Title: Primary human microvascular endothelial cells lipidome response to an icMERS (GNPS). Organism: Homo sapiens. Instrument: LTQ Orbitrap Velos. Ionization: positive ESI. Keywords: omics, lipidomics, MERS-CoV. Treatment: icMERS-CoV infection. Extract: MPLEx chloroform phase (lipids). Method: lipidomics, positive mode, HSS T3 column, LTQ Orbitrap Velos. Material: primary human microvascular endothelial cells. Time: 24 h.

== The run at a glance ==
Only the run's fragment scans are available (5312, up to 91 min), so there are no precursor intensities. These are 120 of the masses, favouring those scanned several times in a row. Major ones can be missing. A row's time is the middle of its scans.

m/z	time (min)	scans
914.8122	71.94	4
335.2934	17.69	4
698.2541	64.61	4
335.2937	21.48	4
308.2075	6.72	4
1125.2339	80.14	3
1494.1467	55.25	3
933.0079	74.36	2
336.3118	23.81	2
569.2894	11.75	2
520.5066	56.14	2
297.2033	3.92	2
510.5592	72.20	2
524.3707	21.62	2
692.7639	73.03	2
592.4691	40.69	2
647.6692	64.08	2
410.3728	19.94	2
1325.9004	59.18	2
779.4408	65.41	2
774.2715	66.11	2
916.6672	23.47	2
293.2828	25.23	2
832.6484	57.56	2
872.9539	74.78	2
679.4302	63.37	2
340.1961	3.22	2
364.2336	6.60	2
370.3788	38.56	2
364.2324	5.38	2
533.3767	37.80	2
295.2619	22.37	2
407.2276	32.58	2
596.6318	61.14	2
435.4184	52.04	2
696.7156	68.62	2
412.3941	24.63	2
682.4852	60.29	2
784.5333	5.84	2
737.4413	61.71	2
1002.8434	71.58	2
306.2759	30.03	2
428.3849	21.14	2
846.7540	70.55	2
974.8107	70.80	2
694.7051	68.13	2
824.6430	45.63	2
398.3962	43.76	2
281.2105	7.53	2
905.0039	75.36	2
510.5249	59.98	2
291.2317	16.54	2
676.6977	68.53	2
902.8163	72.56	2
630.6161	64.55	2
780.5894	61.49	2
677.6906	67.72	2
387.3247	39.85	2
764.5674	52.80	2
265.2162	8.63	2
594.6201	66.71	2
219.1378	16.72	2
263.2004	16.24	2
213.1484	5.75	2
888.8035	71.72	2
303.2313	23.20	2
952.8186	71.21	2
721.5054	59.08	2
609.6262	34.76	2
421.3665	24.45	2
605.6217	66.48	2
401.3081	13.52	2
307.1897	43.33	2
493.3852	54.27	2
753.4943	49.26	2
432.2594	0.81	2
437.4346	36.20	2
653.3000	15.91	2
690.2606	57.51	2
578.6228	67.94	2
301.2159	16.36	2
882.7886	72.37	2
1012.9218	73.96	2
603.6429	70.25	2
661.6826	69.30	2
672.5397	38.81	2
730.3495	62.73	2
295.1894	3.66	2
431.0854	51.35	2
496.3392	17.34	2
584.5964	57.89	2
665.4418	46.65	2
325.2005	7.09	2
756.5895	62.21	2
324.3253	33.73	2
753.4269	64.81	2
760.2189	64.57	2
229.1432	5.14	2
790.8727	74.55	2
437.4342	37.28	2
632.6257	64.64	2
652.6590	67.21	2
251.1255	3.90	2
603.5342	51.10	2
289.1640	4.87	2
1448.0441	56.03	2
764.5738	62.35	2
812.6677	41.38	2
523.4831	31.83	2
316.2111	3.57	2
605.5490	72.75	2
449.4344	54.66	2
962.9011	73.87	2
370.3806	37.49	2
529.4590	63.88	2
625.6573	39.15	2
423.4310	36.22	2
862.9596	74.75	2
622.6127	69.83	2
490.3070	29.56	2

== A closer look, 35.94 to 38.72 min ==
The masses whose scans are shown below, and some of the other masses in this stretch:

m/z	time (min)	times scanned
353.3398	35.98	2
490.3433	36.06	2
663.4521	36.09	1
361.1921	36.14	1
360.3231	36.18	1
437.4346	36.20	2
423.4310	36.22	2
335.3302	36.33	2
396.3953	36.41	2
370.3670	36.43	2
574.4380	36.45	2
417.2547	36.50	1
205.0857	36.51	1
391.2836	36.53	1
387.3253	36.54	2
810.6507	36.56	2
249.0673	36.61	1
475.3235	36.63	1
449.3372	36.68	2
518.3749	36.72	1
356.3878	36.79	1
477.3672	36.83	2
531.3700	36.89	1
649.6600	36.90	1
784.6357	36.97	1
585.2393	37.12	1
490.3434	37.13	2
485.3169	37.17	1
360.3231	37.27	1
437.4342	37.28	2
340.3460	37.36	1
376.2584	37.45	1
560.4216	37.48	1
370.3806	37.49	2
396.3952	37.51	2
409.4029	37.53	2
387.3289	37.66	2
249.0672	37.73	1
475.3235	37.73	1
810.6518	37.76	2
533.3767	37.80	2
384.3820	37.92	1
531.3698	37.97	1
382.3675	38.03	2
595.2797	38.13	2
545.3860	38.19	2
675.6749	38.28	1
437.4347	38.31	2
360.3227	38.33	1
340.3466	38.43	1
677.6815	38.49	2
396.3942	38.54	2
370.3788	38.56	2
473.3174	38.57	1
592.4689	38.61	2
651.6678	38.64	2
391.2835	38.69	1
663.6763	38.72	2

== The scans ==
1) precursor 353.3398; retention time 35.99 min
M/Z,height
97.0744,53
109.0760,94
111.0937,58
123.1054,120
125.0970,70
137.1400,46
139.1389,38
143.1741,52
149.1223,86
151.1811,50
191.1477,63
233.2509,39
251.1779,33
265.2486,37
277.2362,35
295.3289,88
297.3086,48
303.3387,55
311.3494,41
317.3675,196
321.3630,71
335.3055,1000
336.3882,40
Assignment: The ion is C23H45O2+. A better scan would help confirm this. Much of the strong signal is not assigned to this ion.

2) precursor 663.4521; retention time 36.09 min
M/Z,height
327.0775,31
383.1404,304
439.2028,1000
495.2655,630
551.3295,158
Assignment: [M+H]+ of C42H63O4P; probably Tris(2,4-di-tert-butylphenyl)phosphate, CC(C)(C)c1ccc(OP(=O)(Oc2ccc(C(C)(C)C)cc2C(C)(C)C)Oc2ccc(C(C)(C)C)cc2C(C)(C)C)c(C(C)(C)C)c1 or a near isomer. (p = 0.83).
Peaks:
- 383.1404 C22H24O4P+
- 439.2028 C26H32O4P+
- 495.2655 C30H40O4P+
- 551.3295 C34H48O4P+
Ranked candidates for C42H63O4P [M+H]+:
- Tris(2,4-di-tert-butylphenyl)phosphate, CC(C)(C)c1ccc(OP(=O)(Oc2ccc(C(C)(C)C)cc2C(C)(C)C)Oc2ccc(C(C)(C)C)cc2C(C)(C)C)c(C(C)(C)C)c1: 0.46
- tris(3,5-ditert-butylphenyl) phosphate, CC(C)(C)c1cc(OP(=O)(Oc2cc(C(C)(C)C)cc(C(C)(C)C)c2)Oc2cc(C(C)(C)C)cc(C(C)(C)C)c2)cc(C(C)(C)C)c1: 0.03
- not listed: 0.51

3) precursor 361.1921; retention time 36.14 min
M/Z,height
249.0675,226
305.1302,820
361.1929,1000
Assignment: C21H30O3P+; most likely C21H29O3P as [M+H]+. No structure assigned. (p = 0.70).
Peaks:
- 249.0675 C13H14O3P+
- 305.1302 C17H22O3P+
- 361.1929 precursor
Ranked candidates for C21H29O3P [M+H]+:
- CC(C)(C)c1ccc(OP(C)(=O)Oc2ccc(C(C)(C)C)cc2)cc1: 0.20
- CC(C)(C)c1ccccc1OP(C)(=O)Oc1ccccc1C(C)(C)C (in silico): 0.04
- not listed: 0.76

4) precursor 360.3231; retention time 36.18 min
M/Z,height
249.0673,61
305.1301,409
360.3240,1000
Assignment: The ion is C22H43NNaO+. This ion alone may not settle the call.

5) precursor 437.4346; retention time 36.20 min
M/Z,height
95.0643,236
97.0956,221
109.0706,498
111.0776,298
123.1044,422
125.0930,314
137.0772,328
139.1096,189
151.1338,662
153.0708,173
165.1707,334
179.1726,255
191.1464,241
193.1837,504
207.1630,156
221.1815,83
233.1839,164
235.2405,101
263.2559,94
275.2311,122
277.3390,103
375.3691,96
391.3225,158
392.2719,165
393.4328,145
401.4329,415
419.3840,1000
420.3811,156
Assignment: The ion is C29H57O2+. A better scan would help confirm this. Much of the strong signal is not assigned to this ion.

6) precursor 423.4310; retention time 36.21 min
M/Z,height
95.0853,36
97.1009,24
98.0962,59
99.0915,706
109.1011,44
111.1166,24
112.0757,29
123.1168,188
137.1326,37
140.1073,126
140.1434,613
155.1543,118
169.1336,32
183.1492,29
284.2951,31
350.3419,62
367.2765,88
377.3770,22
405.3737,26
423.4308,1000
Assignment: Tentatively N-(2,2,6,6-tetramethylpiperidin-4-yl)octadecanamide, CCCCCCCCCCCCCCCCCC(=O)NC1CC(C)(C)NC(C)(C)C1 or a related isomer (C27H54N2O, [M+H]+). (p = 0.65).
Peaks:
- 95.0853 C7H11+
- 98.0962 C6H12N+
- 99.0915 C5H11N2+
- 109.1011 C8H13+
- 112.0757 C6H10NO+
- 123.1168 C9H15+
- 137.1326 C10H17+
- 140.1073 C8H14NO+
- 140.1434 C9H18N+
- 155.1543 C9H19N2+
- 169.1336 C9H17N2O+
- 183.1492 C10H19N2O+
- 284.2951 C18H38NO+
- 350.3419 C23H44NO+
- 423.4308 precursor

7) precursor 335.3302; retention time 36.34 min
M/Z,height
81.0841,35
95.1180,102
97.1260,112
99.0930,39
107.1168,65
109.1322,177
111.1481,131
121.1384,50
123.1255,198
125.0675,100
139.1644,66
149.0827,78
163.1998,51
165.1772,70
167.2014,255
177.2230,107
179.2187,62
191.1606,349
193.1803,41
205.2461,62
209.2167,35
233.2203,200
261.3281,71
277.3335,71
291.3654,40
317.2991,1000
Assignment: The ion is C23H43O+. A better scan would help confirm this. Much of the strong signal is not assigned to this ion.

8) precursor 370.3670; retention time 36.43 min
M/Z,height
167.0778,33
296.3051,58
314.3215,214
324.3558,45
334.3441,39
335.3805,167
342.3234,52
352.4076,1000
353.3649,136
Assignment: Best ion formula, uncertain: C23H48NO2+. A better scan would help confirm this. Much of the strong signal is not assigned to this ion.

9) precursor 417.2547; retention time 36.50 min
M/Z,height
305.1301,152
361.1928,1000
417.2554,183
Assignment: C25H38O3P+; most likely C25H37O3P as [M+H]+. No structure assigned. A better scan would help confirm this. (p = 0.82).
Peaks:
- 305.1301 C17H22O3P+
- 361.1928 C21H30O3P+
- 417.2554 precursor
Ranked candidates for C25H37O3P [M+H]+:
- CC(C)(C)c1ccc(OP(C)(=O)Oc2ccc(C(C)(C)C)cc2C(C)(C)C)cc1 (in silico): 0.06
- Cc1ccc(OP(O)Oc2ccc(C(C)(C)C)cc2C(C)(C)C)c(C(C)(C)C)c1: 0.04
- Cc1cc(C(C)(C)C)ccc1OP(O)Oc1ccc(C(C)(C)C)cc1C(C)(C)C: 0.03
- not listed: 0.87

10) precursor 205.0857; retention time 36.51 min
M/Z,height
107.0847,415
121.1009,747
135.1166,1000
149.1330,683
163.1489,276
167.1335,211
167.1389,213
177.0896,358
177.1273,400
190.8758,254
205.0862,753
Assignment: By mass alone: 107.0847 C8H11+. No formula scored well. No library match.

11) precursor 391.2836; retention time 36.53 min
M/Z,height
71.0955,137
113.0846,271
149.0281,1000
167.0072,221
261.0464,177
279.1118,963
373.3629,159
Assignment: Best ion formula, uncertain: C24H39O4+. Much of the strong signal is not assigned to this ion.

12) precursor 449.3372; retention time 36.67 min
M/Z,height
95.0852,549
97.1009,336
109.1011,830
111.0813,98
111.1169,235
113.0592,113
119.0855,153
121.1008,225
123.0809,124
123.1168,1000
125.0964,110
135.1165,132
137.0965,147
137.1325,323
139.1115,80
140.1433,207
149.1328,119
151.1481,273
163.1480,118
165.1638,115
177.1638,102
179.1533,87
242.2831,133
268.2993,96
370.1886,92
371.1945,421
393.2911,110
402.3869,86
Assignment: Ranked ion formulas (unconfirmed): C26H45N2O4+ 0.73. The first would be C26H44N2O4 as [M+H]+. If C26H45N2O4+: fragment formulas: 268.2993 C18H38N+, 242.2831 C16H36N+, 179.1533 C11H19N2+, 177.1638 C13H21+, 165.1638 C12H21+, 163.1480 C12H19+, 151.1481 C11H19+, 149.1328 C11H17+, 140.1433 C9H18N+, 139.1115 C9H15O+, 137.1325 C10H17+, 137.0965 C9H13O+, 135.1165 C10H15+, 125.0964 C8H13O+, 123.1168 C9H15+, 123.0809 C8H11O+, 121.1008 C9H13+, 119.0855 C9H11+, 113.0592 C6H9O2+, 111.1169 C8H15+, 111.0813 C7H11O+, 109.1011 C8H13+, 97.1009 C7H13+, 95.0852 C7H11+. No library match.

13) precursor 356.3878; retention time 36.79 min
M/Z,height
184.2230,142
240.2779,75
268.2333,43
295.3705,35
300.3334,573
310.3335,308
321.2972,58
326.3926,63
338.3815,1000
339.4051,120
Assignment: Best ion formula, uncertain: C23H50NO+. A better scan would help confirm this. Much of the strong signal is not assigned to this ion.

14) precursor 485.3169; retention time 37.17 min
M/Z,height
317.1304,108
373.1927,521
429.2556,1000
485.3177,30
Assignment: Best ion formula, uncertain: C30H46O3P+. (p = 0.64). Likely class: Benzene and substituted derivatives.
Peaks:
- 317.1304 C18H22O3P+
- 373.1927 C22H30O3P+
- 429.2556 C26H38O3P+
- 485.3177 precursor

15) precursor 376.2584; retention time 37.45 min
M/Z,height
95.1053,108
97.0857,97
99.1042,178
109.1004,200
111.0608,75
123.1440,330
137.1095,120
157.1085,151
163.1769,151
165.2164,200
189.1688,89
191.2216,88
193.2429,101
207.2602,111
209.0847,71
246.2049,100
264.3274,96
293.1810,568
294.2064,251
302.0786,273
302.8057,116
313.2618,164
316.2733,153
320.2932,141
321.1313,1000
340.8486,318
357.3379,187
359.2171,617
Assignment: By mass alone: 157.1085 C6H13N4O+, 109.1004 C8H13+. No formula scored well. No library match.

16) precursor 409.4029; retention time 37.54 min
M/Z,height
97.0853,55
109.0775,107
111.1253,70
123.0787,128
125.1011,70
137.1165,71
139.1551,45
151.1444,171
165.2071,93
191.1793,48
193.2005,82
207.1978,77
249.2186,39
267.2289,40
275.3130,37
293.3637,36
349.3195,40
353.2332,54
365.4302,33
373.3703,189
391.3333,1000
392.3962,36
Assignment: The ion is C27H53O2+. A better scan would help confirm this. Much of the strong signal is not assigned to this ion.

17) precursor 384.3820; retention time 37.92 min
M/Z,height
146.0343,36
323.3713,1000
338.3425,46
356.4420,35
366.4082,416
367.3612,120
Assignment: Best ion formula, uncertain: C24H50NO2+. A better scan would help confirm this. Much of the strong signal is not assigned to this ion.

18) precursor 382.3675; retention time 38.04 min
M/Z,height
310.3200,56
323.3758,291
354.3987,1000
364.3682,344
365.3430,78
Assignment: Best ion formula, uncertain: C24H48NO2+. Much of the strong signal is not assigned to this ion.

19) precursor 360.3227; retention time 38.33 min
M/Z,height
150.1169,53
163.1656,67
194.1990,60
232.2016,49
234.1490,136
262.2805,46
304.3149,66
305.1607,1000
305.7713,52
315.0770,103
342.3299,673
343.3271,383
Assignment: Best ion formula, uncertain: C22H43NNaO+. This ion alone may not settle the call.

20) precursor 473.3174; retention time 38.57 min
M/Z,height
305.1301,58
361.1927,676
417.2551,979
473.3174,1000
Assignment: C29H46O3P+; most likely C29H45O3P as [M+H]+. No structure assigned. (p = 0.70).
Peaks:
- 305.1301 C17H22O3P+
- 361.1927 C21H30O3P+
- 417.2551 C25H38O3P+
- 473.3174 precursor

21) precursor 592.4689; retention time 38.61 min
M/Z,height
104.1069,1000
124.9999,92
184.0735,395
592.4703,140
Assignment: C32H67NO6P+; most likely C32H66NO6P as [M+H]+. No structure assigned. (p = 0.98). Likely class: Glycerophospholipids.
Peaks:
- 104.1069 C5H14NO+
- 124.9999 C2H6O4P+
- 184.0735 C5H15NO4P+
- 592.4703 precursor

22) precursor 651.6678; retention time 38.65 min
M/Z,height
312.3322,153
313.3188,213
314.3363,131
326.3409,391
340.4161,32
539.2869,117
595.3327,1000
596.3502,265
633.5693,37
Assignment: Best ion formula, uncertain: C42H85N2O2+. What was isolated is the M+2 isotope of that ion.

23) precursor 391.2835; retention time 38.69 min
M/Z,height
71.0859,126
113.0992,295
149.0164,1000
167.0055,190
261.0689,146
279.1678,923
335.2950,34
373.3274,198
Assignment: Best ion formula, uncertain: C24H39O4+. Much of the strong signal is not assigned to this ion.

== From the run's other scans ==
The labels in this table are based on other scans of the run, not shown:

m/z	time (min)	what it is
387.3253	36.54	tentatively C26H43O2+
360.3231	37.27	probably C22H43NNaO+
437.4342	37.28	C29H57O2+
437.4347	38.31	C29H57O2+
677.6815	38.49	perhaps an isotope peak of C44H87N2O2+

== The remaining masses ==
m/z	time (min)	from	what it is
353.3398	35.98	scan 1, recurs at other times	probably C23H45O2+ (the spectrum may be mixed) (perhaps background, or a peak's tail)
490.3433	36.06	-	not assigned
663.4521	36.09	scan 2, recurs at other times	likely Tris(2,4-di-tert-butylphenyl)phosphate or an isomer, C42H63O4P [M+H]+, usually a lab contaminant (perhaps background, or a peak's tail)
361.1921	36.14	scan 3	probably C21H29O3P [M+H]+
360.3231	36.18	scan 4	probably C22H43NNaO+
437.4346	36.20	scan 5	probably C29H57O2+ (the spectrum may be mixed)
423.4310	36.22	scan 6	tentatively N-(2,2,6,6-tetramethylpiperidin-4-yl)octadecanamide or an isomer, C27H54N2O [M+H]+, usually a lab contaminant
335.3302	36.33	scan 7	probably C23H43O+ (the spectrum may be mixed)
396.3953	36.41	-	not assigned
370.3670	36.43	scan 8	tentatively C23H48NO2+ (the spectrum may be mixed)
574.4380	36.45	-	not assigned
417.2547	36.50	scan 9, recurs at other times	probably C25H37O3P [M+H]+ (perhaps background, or a peak's tail)
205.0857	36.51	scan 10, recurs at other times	not assigned (perhaps background, or a peak's tail)
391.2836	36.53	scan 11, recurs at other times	tentatively C24H39O4+ (the spectrum may be mixed) (perhaps background, or a peak's tail)
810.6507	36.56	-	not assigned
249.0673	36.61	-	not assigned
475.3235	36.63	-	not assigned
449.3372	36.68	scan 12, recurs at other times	not assigned (perhaps background, or a peak's tail)
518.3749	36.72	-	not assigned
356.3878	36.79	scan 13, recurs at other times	tentatively C23H50NO+ (the spectrum may be mixed) (perhaps background, or a peak's tail)
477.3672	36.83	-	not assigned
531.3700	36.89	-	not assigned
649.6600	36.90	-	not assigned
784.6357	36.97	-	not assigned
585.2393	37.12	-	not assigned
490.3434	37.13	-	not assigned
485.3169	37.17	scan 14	tentatively C30H46O3P+
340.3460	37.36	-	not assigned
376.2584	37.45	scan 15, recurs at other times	not assigned (perhaps background, or a peak's tail)
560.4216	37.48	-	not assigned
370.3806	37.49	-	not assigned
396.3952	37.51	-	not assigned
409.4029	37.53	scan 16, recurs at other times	probably C27H53O2+ (the spectrum may be mixed) (perhaps background, or a peak's tail)
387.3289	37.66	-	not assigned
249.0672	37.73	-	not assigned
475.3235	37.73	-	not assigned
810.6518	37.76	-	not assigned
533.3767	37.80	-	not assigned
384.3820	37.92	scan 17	tentatively C24H50NO2+ (the spectrum may be mixed)
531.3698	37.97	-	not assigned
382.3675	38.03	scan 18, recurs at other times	tentatively C24H48NO2+ (the spectrum may be mixed) (perhaps background, or a peak's tail)
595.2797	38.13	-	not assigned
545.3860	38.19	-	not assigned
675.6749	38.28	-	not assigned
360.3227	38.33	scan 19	tentatively C22H43NNaO+
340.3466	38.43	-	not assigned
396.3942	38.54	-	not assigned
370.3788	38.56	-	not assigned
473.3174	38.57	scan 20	probably C29H45O3P [M+H]+
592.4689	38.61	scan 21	probably C32H66NO6P [M+H]+
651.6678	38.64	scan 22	perhaps an isotope peak of C42H85N2O2+
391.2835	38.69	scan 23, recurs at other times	tentatively C24H39O4+ (the spectrum may be mixed) (perhaps background, or a peak's tail)
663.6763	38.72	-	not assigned